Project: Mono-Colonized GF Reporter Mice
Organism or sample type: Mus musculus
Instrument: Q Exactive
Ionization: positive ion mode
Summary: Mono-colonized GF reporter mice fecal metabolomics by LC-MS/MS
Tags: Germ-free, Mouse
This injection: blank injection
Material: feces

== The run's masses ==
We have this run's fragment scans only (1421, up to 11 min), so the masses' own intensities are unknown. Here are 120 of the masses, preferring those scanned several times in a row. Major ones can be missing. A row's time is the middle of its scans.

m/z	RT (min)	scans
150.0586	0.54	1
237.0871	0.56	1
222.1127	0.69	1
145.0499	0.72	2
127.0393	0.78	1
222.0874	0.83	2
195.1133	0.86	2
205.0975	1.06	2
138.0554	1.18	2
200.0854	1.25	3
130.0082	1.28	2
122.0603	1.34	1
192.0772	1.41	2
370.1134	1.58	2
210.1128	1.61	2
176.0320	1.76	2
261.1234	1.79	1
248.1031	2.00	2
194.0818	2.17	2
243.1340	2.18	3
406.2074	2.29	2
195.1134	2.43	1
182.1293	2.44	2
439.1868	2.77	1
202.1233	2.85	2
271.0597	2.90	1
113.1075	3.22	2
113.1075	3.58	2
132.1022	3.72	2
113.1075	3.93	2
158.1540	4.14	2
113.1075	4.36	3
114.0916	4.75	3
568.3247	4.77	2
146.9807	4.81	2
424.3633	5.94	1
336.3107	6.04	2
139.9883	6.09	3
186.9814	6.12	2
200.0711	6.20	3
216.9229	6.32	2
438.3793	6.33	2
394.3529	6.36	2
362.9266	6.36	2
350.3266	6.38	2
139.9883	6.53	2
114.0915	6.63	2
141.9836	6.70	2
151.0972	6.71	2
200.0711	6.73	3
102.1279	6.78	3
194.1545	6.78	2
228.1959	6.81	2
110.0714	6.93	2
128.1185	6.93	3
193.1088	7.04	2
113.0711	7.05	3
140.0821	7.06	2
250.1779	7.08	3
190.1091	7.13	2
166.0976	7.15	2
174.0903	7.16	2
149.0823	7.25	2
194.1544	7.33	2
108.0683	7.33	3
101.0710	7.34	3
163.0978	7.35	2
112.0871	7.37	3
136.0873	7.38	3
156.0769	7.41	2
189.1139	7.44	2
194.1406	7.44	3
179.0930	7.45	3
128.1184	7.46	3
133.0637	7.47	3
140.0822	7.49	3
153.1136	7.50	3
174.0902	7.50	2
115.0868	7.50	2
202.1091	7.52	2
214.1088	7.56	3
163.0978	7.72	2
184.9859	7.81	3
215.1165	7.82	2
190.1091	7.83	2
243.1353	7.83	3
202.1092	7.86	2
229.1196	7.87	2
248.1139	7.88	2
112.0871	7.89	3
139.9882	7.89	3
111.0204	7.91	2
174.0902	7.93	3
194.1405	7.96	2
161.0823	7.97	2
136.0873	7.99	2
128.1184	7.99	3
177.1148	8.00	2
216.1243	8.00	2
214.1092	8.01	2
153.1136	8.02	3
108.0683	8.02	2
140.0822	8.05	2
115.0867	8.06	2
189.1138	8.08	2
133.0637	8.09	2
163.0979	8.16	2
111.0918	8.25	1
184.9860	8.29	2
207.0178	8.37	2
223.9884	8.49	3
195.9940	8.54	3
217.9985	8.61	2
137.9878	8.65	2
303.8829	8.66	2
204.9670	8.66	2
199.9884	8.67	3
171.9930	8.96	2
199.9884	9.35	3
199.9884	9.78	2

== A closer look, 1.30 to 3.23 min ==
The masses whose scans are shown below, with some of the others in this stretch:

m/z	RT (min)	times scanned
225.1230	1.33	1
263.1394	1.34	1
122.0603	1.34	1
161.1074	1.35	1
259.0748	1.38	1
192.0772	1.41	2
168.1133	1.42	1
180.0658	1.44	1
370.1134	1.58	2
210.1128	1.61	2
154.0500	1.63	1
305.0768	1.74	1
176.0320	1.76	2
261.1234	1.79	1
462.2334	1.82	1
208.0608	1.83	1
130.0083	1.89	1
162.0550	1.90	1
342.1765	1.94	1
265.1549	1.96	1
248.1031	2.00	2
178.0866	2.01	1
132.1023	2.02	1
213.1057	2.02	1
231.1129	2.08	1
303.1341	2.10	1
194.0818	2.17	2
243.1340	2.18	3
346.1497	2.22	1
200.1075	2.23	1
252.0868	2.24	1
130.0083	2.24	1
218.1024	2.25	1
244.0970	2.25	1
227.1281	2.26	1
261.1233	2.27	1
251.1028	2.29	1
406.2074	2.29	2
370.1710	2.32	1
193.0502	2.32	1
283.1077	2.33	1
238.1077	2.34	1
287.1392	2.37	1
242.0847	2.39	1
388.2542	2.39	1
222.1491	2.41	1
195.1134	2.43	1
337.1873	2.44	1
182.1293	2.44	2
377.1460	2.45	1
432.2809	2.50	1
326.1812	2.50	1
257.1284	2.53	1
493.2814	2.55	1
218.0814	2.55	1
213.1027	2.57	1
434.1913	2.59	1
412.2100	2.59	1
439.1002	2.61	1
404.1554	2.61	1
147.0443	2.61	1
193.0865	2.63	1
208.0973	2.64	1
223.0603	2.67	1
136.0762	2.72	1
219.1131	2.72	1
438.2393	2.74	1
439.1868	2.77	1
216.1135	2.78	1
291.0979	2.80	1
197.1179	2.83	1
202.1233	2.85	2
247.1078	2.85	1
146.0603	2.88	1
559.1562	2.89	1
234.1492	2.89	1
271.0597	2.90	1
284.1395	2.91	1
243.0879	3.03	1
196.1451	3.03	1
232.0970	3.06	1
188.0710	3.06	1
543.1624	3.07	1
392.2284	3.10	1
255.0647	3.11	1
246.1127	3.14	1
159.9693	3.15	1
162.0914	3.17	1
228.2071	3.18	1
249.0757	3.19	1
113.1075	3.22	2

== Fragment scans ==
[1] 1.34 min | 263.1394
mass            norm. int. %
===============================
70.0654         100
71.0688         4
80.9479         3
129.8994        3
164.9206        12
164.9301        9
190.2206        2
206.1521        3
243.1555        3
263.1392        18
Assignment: Ion C14H19N2O3+, likely [M+H]+ of C14H18N2O3; structure open.
Peak assignments: 263.1392: precursor; 70.0654: C4H8N+
Structure candidates for C14H18N2O3 [M+H]+, most likely first: 0.46 Prolylyphenylalanine, O=C(O)C(Cc1ccccc1)NC(=O)C1CCCN1; 0.54 other

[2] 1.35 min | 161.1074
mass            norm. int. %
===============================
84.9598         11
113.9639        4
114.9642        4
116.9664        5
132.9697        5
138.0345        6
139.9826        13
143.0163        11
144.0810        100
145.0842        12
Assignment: Ion C10H13N2+, likely [M+H]+ of C10H12N2; structure open. Likely class: Indoles and derivatives.
Peak assignments: 144.0810: C10H10N+ loss of NH3
Structure candidates for C10H12N2 [M+H]+, most likely first: 0.19 Tryptamine, NCCc1c[nH]c2ccccc12; 0.03 1-(1H-indol-3-yl)ethanamine, CC(N)c1c[nH]c2ccccc12; 0.78 other

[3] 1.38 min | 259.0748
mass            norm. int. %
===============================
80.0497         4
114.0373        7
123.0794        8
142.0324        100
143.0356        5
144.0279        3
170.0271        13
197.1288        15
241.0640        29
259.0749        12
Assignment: Ion C10H15N2O4S+, likely [M+H]+ of C10H14N2O4S; structure open. Likely class: Carboxylic acids and derivatives.
Peak assignments: 259.0749: precursor; 241.0640: C10H13N2O3S+ loss of H2O; 170.0271: C7H8NO2S+ loss of C3H7NO2; 142.0324: C6H8NOS+; 114.0373: C5H8NS+; 80.0497: C5H6N+

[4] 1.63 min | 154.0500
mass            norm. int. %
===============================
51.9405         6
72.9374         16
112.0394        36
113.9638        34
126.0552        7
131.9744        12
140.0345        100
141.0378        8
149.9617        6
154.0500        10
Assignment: Ion C7H8NO3+, likely [M+H]+ of C7H7NO3; structure open.
Peak assignments: 154.0500: precursor; 140.0345: C6H6NO3+ loss of CH2; 126.0552: C6H8NO2+ loss of CO; 112.0394: C5H6NO2+ loss of C2H2O
Structure candidates for C7H7NO3 [M+H]+, most likely first: 0.07 methyl 5-hydroxypyridine-2-carboxylate, COC(=O)c1ccc(O)cn1; 0.05 methyl 3-hydroxypyridine-2-carboxylate, COC(=O)c1ncccc1O; 0.88 other

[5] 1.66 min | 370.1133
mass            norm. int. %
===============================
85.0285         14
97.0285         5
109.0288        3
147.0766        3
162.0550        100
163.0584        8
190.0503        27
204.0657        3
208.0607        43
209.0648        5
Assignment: Ion C16H20NO9+, likely [M+H]+ of C16H19NO9; structure open. Likely class: Indoles and derivatives.
Peak assignments: 208.0607: C10H10NO4+; 190.0503: C10H8NO3+; 162.0550: C9H8NO2+; 97.0285: C5H5O2+; 85.0285: C4H5O2+
Structure candidates for C16H19NO9 [M+H]+, most likely first: 0.15 7-hydroxy-2-oxindole-3-acetic acid beta-glucoside, O=C(O)CC1C(=O)Nc2c(OC3OC(CO)C(O)C(O)C3O)cccc21; 0.85 other

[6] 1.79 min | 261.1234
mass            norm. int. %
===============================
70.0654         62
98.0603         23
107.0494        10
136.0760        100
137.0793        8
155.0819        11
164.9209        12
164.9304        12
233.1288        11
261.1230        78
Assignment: Formula C14H16N2O3, ion [M+H]+. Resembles cyclo(tyrosyl-prolyl) (O=C1C(Cc2ccc(O)cc2)N=C(O)C2CCCN12) but not peak for peak; possibly an isomer. Belongs to Organic acids and derivatives > Carboxylic acids and derivatives.
Peak assignments: 261.1230: precursor; 233.1288: C13H17N2O2+ loss of CO; 155.0819: C7H11N2O2+; 136.0760: C8H10NO+; 107.0494: C7H7O+; 98.0603: C5H8NO+; 70.0654: C4H8N+

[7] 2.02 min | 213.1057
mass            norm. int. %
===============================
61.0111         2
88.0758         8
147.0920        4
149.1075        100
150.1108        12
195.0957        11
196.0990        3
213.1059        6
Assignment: Ion C10H17N2OS+, likely [M+H]+ of C10H16N2OS; structure open.
Peak assignments: 213.1059: precursor; 195.0957: C10H15N2S+ loss of H2O; 149.1075: C9H13N2+ loss of CH4OS; 147.0920: C9H11N2+; 88.0758: C4H10NO+

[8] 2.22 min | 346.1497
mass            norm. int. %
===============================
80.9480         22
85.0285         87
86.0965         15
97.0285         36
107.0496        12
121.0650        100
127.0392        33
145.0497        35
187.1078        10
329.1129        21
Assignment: Ion C15H24NO8+, likely [M+NH4]+ of C15H20O8; structure open.
Peak assignments: 145.0497: C6H9O4+; 127.0392: C6H7O3+; 121.0650: C8H9O+; 107.0496: C7H7O+; 97.0285: C5H5O2+; 85.0285: C4H5O2+

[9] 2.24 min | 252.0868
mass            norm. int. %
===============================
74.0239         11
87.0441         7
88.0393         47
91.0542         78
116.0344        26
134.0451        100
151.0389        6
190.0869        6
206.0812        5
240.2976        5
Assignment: Level 2: Phenylacetylaspartic acid | C12H13NO5 | [M+H]+ | O=C(O)CC(NC(=O)Cc1ccccc1)C(=O)O. Compound class: Organic acids and derivatives / Carboxylic acids and derivatives.
Peak assignments: 206.0812: C11H12NO3+ loss of CH2O2; 134.0451: C4H8NO4+ (piece *NC(CC(=O)O)C(=O)O); 116.0344: C4H6NO3+; 91.0542: C7H7+ benzyl/tropylium; 88.0393: C3H6NO2+; 74.0239: C2H4NO2+

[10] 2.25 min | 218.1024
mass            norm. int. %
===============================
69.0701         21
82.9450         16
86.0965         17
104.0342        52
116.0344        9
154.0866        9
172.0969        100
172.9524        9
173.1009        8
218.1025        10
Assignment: Ion C9H16NO5+, likely [M+H]+ of C9H15NO5; structure open. Likely class: Carboxylic acids and derivatives.
Peak assignments: 218.1025: precursor; 172.0969: C8H14NO3+ loss of CH2O2; 154.0866: C8H12NO2+ loss of CH2O2 + H2O; 116.0344: C4H6NO3+; 104.0342: C3H6NO3+; 86.0965: C5H12N+; 69.0701: C5H9+
Structure candidates for C9H15NO5 [M+H]+, most likely first: 0.19 2-[(2-carboxyacetyl)amino]-3-methylpentanoic acid, CCC(C)C(NC(=O)CC(=O)O)C(=O)O (in silico); 0.81 other

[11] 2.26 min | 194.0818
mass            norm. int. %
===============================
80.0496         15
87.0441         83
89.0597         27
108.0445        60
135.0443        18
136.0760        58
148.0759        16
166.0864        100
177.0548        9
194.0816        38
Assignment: Ion formula C10H12NO3+; adduct and structure open.
Peak assignments: 194.0816: precursor; 177.0548: C10H9O3+ loss of NH3; 166.0864: C9H12NO2+ loss of CO; 148.0759: C9H10NO+ loss of CH2O2; 136.0760: C8H10NO+ loss of C2H2O2; 135.0443: C8H7O2+ loss of C2H5NO; 108.0445: C6H6NO+ loss of C4H6O2; 89.0597: C4H9O2+; 87.0441: C4H7O2+; 80.0496: C5H6N+

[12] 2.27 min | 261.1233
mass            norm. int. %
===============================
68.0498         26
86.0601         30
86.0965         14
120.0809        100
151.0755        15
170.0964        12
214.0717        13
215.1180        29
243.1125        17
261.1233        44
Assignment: Ion C14H17N2O3+, likely [M+H]+ of C14H16N2O3; structure open. Likely class: Carboxylic acids and derivatives.
Peak assignments: 261.1233: precursor; 243.1125: C14H15N2O2+ loss of H2O; 215.1180: C13H15N2O+ loss of CH2O2; 170.0964: C12H12N+ loss of C2H5NO3; 151.0755: C9H11O2+; 120.0809: C8H10N+; 86.0965: C5H12N+; 86.0601: C4H8NO+; 68.0498: C4H6N+

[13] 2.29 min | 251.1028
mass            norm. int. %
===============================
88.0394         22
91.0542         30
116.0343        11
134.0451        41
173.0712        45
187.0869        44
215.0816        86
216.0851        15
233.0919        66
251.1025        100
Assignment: Ion C12H15N2O4+, likely [M+H]+ of C12H14N2O4; structure open.
Peak assignments: 251.1025: precursor; 233.0919: C12H13N2O3+ loss of H2O; 215.0816: C12H11N2O2+ loss of 2 H2O; 187.0869: C11H11N2O+ loss of CH2O2 + H2O; 173.0712: C10H9N2O+ loss of C2H6O3; 134.0451: C4H8NO4+; 116.0343: C4H6NO3+; 91.0542: C7H7+; 88.0394: C3H6NO2+

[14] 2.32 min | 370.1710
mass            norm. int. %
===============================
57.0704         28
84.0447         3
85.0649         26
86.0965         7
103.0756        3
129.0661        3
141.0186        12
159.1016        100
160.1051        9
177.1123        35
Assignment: Ion C14H28NO10+, likely [M+NH4]+ of C14H24O10; structure open.
Peak assignments: 177.1123: C8H17O4+; 159.1016: C8H15O3+; 141.0186: C6H5O4+; 85.0649: C5H9O+; 57.0704: C4H9+

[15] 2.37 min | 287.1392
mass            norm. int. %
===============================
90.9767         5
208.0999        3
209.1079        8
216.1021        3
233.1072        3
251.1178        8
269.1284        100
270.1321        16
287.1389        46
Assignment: Ion C16H19N2O3+, likely [M+H]+ of C16H18N2O3; structure open. Likely class: Harmala alkaloids.
Peak assignments: 287.1389: precursor; 269.1284: C16H17N2O2+ loss of H2O; 251.1178: C16H15N2O+ loss of 2 H2O; 209.1079: C14H13N2+ loss of C2H6O3
Structure candidates for C16H18N2O3 [M+H]+, most likely first: 0.11 OCC(O)C(O)CCc1nccc2c1[nH]c1ccccc12 (in silico); 0.89 other

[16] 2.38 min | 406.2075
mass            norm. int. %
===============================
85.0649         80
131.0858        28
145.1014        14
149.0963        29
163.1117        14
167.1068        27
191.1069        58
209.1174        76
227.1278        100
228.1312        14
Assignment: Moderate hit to 12:4+3O fatty acyl hexoside, O=C(O)CC1CCC(=O)C1CC=CCCOC1OC(CO)C(O)C(O)C1O; C18H28O9 as [M+NH4]+. The formula is firmer than the structure. Class: Lipids and lipid-like molecules > Fatty Acyls.
Peak assignments: 227.1278: C12H19O4+; 209.1174: C12H17O3+; 191.1069: C12H15O2+; 167.1068: C10H15O2+; 163.1117: C11H15O+; 149.0963: C10H13O+; 145.1014: C11H13+; 131.0858: C10H11+; 85.0649: C5H9O+

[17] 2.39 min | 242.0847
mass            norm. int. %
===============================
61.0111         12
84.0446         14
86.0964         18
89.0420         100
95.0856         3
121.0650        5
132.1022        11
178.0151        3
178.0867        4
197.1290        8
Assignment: Ion C11H16NO3S+, likely [M+H]+ of C11H15NO3S; structure open.
Peak assignments: 121.0650: C8H9O+; 89.0420: C4H9S+; 86.0964: C5H12N+; 84.0446: C4H6NO+; 61.0111: C2H5S+
Structure candidates for C11H15NO3S [M+H]+, most likely first: 0.28 CSCCCNc1cc(C(=O)O)ccc1O; 0.26 CSCCCNc1c(O)cccc1C(=O)O; 0.46 other

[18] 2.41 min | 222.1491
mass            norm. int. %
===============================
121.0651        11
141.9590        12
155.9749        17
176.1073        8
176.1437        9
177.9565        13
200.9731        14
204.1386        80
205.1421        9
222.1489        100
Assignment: Ion formula C13H20NO2+; adduct and structure open.
Peak assignments: 222.1489: precursor; 204.1386: C13H18NO+ loss of H2O; 176.1437: C12H18N+ loss of CH2O2; 176.1073: C11H14NO+ loss of C2H6O; 121.0651: C8H9O+

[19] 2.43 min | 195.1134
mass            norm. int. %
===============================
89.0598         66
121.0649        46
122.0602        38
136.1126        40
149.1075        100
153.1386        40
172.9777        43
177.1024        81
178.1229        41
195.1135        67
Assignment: Mass differences fit H2O to 177.1024, CH2O2 to 149.1075. Tentative formulas, best first: C10H15N2O2+ 0.79. Top candidate: [M+H]+ of C10H14N2O2. If C10H15N2O2+: fragment formulas: 177.1024 C10H13N2O+, 149.1075 C9H13N2+, 136.1126 C9H14N+, 122.0602 C7H8NO+, 121.0649 C8H9O+.

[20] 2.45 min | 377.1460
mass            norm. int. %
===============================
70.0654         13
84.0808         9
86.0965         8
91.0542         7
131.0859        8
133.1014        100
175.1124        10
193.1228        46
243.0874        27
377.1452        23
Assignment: Best structure, with high confidence: Riboflavin, Cc1cc2nc3c(=O)[nH]c(=O)nc-3n(CC(O)C(O)C(O)CO)c2cc1C (C17H20N4O6, [M+H]+).
Peak assignments: 377.1452: precursor; 193.1228: C12H17O2+; 175.1124: C12H15O+; 133.1014: C10H13+; 131.0859: C10H11+; 91.0542: C7H7+; 86.0965: C5H12N+; 84.0808: C5H10N+; 70.0654: C4H8N+
Structure candidates for C17H20N4O6 [M+H]+, most likely first: 0.98 Riboflavin, Cc1cc2nc3c(=O)[nH]c(=O)nc-3n(CC(O)C(O)C(O)CO)c2cc1C; 0.02 other

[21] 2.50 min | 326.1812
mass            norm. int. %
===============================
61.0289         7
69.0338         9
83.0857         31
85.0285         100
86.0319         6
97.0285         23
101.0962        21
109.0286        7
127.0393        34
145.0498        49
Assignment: Ion C13H28NO8+, likely [M+NH4]+ of C13H24O8; structure open. Likely class: Fatty Acyls.
Peak assignments: 145.0498: C6H9O4+; 127.0393: C6H7O3+; 109.0286: C6H5O2+; 101.0962: C6H13O+; 97.0285: C5H5O2+; 85.0285: C4H5O2+; 83.0857: C6H11+; 69.0338: C4H5O+; 61.0289: C2H5O2+

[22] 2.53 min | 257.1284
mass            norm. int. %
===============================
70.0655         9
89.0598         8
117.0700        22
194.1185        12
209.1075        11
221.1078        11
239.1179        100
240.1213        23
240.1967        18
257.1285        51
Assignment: Tentative composition C15H17N2O2+.
Peak assignments: 257.1285: precursor; 239.1179: C15H15N2O+ loss of H2O; 221.1078: C15H13N2+ loss of 2 H2O; 209.1075: C14H13N2+ loss of CH4O2; 117.0700: C9H9+; 70.0655: C4H8N+

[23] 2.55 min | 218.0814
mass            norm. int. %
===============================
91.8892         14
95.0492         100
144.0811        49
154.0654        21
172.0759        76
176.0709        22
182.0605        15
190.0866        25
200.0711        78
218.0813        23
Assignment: Ion formula C12H12NO3+; adduct and structure open.
Peak assignments: 218.0813: precursor; 200.0711: C12H10NO2+ loss of H2O; 190.0866: C11H12NO2+ loss of CO; 182.0605: C12H8NO+ loss of 2 H2O; 176.0709: C10H10NO2+ loss of C2H2O; 172.0759: C11H10NO+ loss of CH2O2; 154.0654: C11H8N+ loss of CH2O2 + H2O; 144.0811: C10H10N+ loss of C2H2O3; 95.0492: C6H7O+

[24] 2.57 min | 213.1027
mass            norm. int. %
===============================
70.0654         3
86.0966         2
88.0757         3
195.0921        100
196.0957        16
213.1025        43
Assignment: Ion C13H13N2O+, likely [M+H]+ of C13H12N2O; structure open.
Peak assignments: 213.1025: precursor; 195.0921: C13H11N2+ loss of H2O
Structure candidates for C13H12N2O [M+H]+, most likely first: 0.28 Cordysinin C, CC(O)c1nccc2c1[nH]c1ccccc12; 0.06 1-(9H-pyrido[3,4-b]indol-3-yl)ethanol, CC(O)c1cc2c(cn1)[nH]c1ccccc12; 0.05 2-(9H-beta-Carbolin-1-yl)ethanol, OCCc1nccc2c1[nH]c1ccccc12; 0.61 other

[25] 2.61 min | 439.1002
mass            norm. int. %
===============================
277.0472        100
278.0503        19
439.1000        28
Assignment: Ion C21H20NaO9+, likely [M+Na]+ of C21H20O9; structure open.
Peak assignments: 439.1000: precursor; 277.0472: C15H10NaO4+

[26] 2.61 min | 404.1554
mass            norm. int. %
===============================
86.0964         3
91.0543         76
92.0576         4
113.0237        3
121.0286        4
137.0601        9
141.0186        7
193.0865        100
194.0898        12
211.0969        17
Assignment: Ion C17H26NO10+, likely [M+NH4]+ of C17H22O10; structure open. Likely class: Organooxygen compounds.
Peak assignments: 211.0969: C11H15O4+; 193.0865: C11H13O3+; 141.0186: C6H5O4+; 137.0601: C8H9O2+; 121.0286: C7H5O2+; 91.0543: C7H7+
Structure candidates for C17H22O10 [M+NH4]+, most likely first: 0.07 O=C(Cc1ccccc1)OCC(CO)OC1OC(C(=O)O)C(O)C(O)C1O (in silico); 0.04 O=C(Cc1ccccc1)OCC(O)COC1OC(C(=O)O)C(O)C(O)C1O (in silico); 0.89 other

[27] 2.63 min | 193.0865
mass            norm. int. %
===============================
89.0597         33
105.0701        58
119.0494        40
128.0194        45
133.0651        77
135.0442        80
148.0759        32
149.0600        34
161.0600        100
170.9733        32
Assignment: Ion formula C11H13O3+; adduct and structure open.
Peak assignments: 161.0600: C10H9O2+ loss of CH4O; 149.0600: C9H9O2+ loss of C2H4O; 135.0442: C8H7O2+ loss of C3H6O; 133.0651: C9H9O+ loss of C2H4O2; 119.0494: C8H7O+ loss of C3H6O2; 105.0701: C8H9+ loss of C3H4O3
Structure candidates for C11H12O3 [M+H]+, most likely first: 0.10 methyl 4-methoxycinnamate, COC(=O)C=Cc1ccc(OC)cc1; 0.90 other

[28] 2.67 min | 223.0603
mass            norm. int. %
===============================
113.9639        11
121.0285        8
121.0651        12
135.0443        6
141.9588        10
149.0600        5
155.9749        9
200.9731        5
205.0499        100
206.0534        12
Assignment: Ion C11H11O5+, likely [M+H]+ of C11H10O5; structure open.
Peak assignments: 205.0499: C11H9O4+ loss of H2O; 149.0600: C9H9O2+ loss of C2H2O3; 135.0443: C8H7O2+ loss of C3H4O3; 121.0651: C8H9O+; 121.0285: C7H5O2+

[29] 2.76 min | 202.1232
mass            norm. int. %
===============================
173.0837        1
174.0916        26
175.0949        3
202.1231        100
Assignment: Ion formula C13H16NO+; adduct and structure open. Likely class: Quinolines and derivatives.
Peak assignments: 202.1231: precursor; 174.0916: C11H12NO+ loss of C2H4
Structure candidates for C13H15NO [M+H]+, most likely first: 0.26 6-ethoxy-2,4-dimethylquinoline, CCOc1ccc2nc(C)cc(C)c2c1; 0.74 other

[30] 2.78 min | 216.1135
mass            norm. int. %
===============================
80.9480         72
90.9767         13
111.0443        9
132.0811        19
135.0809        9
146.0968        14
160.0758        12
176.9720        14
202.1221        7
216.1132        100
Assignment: By mass alone: 146.0968 C10H12N+, 135.0809 C9H11O+, 132.0811 C9H10N+.

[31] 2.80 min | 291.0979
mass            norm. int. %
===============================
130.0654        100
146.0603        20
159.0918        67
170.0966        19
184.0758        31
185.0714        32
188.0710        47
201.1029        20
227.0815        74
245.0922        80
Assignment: Formula only (level 4): C14H14N2O5, [M+H]+.
Peak assignments: 245.0922: C13H13N2O3+ loss of CH2O2; 227.0815: C13H11N2O2+ loss of CH2O2 + H2O; 201.1029: C12H13N2O+ loss of C2H2O4; 188.0710: C11H10NO2+; 185.0714: C11H9N2O+; 184.0758: C12H10NO+; 170.0966: C12H12N+; 159.0918: C10H11N2+; 146.0603: C9H8NO+; 130.0654: C9H8N+

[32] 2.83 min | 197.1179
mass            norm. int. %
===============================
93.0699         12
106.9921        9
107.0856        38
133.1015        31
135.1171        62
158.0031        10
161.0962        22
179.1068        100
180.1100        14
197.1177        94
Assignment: C11H16O3, seen as [M+H]+. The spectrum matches Loliolide, C1(O)CC(C)(C)C2=CC(=O)OC2(C)C1 (MSI level 2). Belongs to Organoheterocyclic compounds > Benzofurans.
Peak assignments: 197.1177: precursor; 179.1068: C11H15O2+ loss of H2O; 161.0962: C11H13O+ loss of 2 H2O; 135.1171: C10H15+ loss of CH2O3; 133.1015: C10H13+ loss of CH2O2 + H2O; 107.0856: C8H11+ loss of C3H6O3; 93.0699: C7H9+

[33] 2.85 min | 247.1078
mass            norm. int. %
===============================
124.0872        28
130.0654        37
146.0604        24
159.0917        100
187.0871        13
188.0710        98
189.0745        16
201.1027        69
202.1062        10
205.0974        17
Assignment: N-Acetyltryptophan, C13H14N2O3, [M+H]+, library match (level 2). SMILES CC(O)=NC(Cc1c[nH]c2ccccc12)C(=O)O. (Organic acids and derivatives / Carboxylic acids and derivatives).
Peak assignments: 205.0974: C11H13N2O2+ loss of C2H2O; 201.1027: C12H13N2O+ loss of CH2O2; 188.0710: C11H10NO2+ (piece *C(Cc1c[nH]c2ccccc12)C(=O)O); 187.0871: C11H11N2O+ loss of C2H4O2; 159.0917: C10H11N2+ tryptophan immonium; 146.0604: C9H8NO+; 130.0654: C9H8N+ indolylmethyl (quinolinium)

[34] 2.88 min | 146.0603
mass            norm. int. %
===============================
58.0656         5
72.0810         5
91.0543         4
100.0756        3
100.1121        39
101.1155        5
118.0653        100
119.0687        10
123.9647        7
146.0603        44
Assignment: Ion formula C9H8NO+; adduct and structure open. Likely class: Indoles and derivatives.
Peak assignments: 146.0603: precursor; 118.0653: C8H8N+ loss of CO; 91.0543: C7H7+ loss of C2HNO

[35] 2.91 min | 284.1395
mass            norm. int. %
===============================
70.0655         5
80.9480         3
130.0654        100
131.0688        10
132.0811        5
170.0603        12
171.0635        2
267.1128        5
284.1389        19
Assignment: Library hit: cyclo(L-Trp-L-Pro); C16H17N3O2; [M+H]+; O=C1NC(Cc2c[nH]c3ccccc23)C(=O)N2CCCC12. (Organic acids and derivatives > Carboxylic acids and derivatives).
Peak assignments: 284.1389: precursor; 170.0603: C11H8NO+; 132.0811: C9H10N+ (piece *Cc1c[nH]c2ccccc12); 130.0654: C9H8N+ indolylmethyl (quinolinium)

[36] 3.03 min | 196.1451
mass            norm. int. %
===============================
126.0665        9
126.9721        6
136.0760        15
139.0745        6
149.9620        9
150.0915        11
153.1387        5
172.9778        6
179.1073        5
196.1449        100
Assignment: Mass differences fit HNCO to 153.1387. By mass alone: 153.1387 C9H17N2+, 150.0915 C9H12NO+, 136.0760 C8H10NO+, 126.0665 C5H8N3O+.

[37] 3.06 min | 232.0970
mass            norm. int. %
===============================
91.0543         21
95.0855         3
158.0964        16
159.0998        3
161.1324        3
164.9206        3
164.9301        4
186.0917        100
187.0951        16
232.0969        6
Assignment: Ion C13H14NO3+, likely [M+H]+ of C13H13NO3; structure open.
Peak assignments: 232.0969: precursor; 186.0917: C12H12NO+ loss of CH2O2; 158.0964: C11H12N+ loss of C2H2O3; 91.0543: C7H7+

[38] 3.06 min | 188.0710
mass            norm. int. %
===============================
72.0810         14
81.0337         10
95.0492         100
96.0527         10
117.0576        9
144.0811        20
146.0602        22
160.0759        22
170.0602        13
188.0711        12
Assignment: Ion formula C11H10NO2+; adduct and structure open.
Peak assignments: 188.0711: precursor; 170.0602: C11H8NO+ loss of H2O; 160.0759: C10H10NO+ loss of CO; 146.0602: C9H8NO+ loss of C2H2O; 144.0811: C10H10N+ loss of CO2; 95.0492: C6H7O+ loss of C5H3NO; 81.0337: C5H5O+

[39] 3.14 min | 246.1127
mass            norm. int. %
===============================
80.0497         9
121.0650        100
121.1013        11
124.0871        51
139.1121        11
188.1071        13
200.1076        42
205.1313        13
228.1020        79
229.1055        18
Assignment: Ion formula C14H16NO3+; adduct and structure open.
Peak assignments: 228.1020: C14H14NO2+ loss of H2O; 200.1076: C13H14NO+ loss of CH2O2; 188.1071: C12H14NO+ loss of C2H2O2; 121.1013: C9H13+; 121.0650: C8H9O+; 80.0497: C5H6N+

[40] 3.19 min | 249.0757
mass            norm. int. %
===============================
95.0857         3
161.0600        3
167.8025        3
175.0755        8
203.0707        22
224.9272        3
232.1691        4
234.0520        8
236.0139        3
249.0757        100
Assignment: Ion C13H13O5+, likely [M+H]+ of C13H12O5; structure open.
Peak assignments: 249.0757: precursor; 234.0520: C12H10O5+•; 203.0707: C12H11O3+ loss of CH2O2; 175.0755: C11H11O2+ loss of C2H2O3; 161.0600: C10H9O2+ loss of C3H4O3

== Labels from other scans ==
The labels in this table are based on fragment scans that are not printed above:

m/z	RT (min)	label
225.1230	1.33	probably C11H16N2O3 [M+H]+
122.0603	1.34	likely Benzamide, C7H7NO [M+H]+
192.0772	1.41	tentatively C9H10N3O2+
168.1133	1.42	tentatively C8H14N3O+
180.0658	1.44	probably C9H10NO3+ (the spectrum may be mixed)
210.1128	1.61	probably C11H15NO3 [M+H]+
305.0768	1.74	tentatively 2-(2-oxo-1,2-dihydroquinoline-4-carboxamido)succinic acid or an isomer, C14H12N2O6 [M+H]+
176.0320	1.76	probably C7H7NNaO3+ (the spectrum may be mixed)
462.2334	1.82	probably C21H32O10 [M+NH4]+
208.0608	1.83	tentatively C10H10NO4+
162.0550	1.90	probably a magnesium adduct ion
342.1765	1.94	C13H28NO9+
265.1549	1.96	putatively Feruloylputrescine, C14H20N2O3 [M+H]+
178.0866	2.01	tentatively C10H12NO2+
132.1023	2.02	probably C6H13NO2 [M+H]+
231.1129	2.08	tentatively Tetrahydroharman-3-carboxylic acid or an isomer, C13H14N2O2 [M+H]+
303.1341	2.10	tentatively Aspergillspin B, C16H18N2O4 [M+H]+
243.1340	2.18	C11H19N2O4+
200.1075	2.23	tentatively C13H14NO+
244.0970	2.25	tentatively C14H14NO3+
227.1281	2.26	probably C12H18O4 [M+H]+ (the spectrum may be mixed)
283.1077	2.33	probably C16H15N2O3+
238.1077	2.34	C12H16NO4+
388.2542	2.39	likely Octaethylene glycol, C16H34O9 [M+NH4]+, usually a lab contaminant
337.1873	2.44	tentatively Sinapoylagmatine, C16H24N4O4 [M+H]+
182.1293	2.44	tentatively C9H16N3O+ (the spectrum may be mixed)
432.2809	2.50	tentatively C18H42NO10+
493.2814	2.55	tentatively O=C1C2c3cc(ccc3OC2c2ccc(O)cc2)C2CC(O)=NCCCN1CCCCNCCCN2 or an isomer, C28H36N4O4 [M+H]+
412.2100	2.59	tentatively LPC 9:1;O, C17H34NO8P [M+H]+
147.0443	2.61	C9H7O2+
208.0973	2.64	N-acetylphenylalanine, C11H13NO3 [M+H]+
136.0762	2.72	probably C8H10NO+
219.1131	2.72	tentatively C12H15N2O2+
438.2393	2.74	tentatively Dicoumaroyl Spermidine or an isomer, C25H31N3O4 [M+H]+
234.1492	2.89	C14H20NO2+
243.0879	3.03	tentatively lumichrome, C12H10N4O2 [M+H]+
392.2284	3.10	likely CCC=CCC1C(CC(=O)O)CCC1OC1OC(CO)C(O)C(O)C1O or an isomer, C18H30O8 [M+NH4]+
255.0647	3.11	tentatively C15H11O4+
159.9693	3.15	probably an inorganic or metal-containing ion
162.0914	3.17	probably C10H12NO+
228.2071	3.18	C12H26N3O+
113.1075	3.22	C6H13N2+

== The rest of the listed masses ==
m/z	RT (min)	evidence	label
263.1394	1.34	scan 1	probably C14H18N2O3 [M+H]+
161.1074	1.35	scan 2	probably C10H12N2 [M+H]+
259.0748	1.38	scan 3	probably C10H14N2O4S [M+H]+
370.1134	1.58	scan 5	probably C16H19NO9 [M+H]+
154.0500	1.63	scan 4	probably C7H7NO3 [M+H]+
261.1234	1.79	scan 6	tentatively cyclo(tyrosyl-prolyl) or an isomer, C14H16N2O3 [M+H]+
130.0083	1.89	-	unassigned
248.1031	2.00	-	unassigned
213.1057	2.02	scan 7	probably C10H16N2OS [M+H]+
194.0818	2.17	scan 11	C10H12NO3+
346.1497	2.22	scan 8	probably C15H20O8 [M+NH4]+
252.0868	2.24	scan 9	putatively Phenylacetylaspartic acid, C12H13NO5 [M+H]+
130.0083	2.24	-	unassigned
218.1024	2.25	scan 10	probably C9H15NO5 [M+H]+
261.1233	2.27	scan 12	probably C14H16N2O3 [M+H]+
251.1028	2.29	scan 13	probably C12H14N2O4 [M+H]+
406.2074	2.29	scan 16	tentatively 12:4+3O fatty acyl hexoside or an isomer, C18H28O9 [M+NH4]+
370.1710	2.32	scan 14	probably C14H24O10 [M+NH4]+
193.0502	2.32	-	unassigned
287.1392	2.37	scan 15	probably C16H18N2O3 [M+H]+
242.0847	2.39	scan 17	probably C11H15NO3S [M+H]+
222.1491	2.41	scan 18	C13H20NO2+
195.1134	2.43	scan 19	unassigned
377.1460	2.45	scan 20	Riboflavin, C17H20N4O6 [M+H]+
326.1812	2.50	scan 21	probably C13H24O8 [M+NH4]+
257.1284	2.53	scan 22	tentatively C15H17N2O2+
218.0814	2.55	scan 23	C12H12NO3+
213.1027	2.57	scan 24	probably C13H12N2O [M+H]+
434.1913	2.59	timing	probably [M+Na]+ of the molecule that gives 412.2100 (tentatively LPC 9:1;O)
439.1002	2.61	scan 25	probably C21H20O9 [M+Na]+
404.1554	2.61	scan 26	probably C17H22O10 [M+NH4]+
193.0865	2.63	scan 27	C11H13O3+
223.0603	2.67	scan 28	probably C11H10O5 [M+H]+
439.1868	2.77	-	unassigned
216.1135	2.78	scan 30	unassigned
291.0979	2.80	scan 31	probably C14H14N2O5 [M+H]+
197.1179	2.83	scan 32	putatively Loliolide, C11H16O3 [M+H]+
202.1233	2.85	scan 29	C13H16NO+
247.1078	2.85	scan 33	putatively N-Acetyltryptophan, C13H14N2O3 [M+H]+
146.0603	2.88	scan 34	C9H8NO+
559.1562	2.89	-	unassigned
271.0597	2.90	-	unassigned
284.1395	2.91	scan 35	putatively cyclo(L-Trp-L-Pro), C16H17N3O2 [M+H]+
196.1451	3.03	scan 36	unassigned
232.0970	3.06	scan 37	probably C13H13NO3 [M+H]+
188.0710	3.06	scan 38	C11H10NO2+
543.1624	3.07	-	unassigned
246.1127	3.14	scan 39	C14H16NO3+
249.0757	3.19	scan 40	probably C13H12O5 [M+H]+

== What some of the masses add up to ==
- At 2.59 min, 2 masses probably come from one molecule, tentatively LPC 9:1;O (C17H34NO8P): 412.2100 [M+H]+ and 434.1913 [M+Na]+.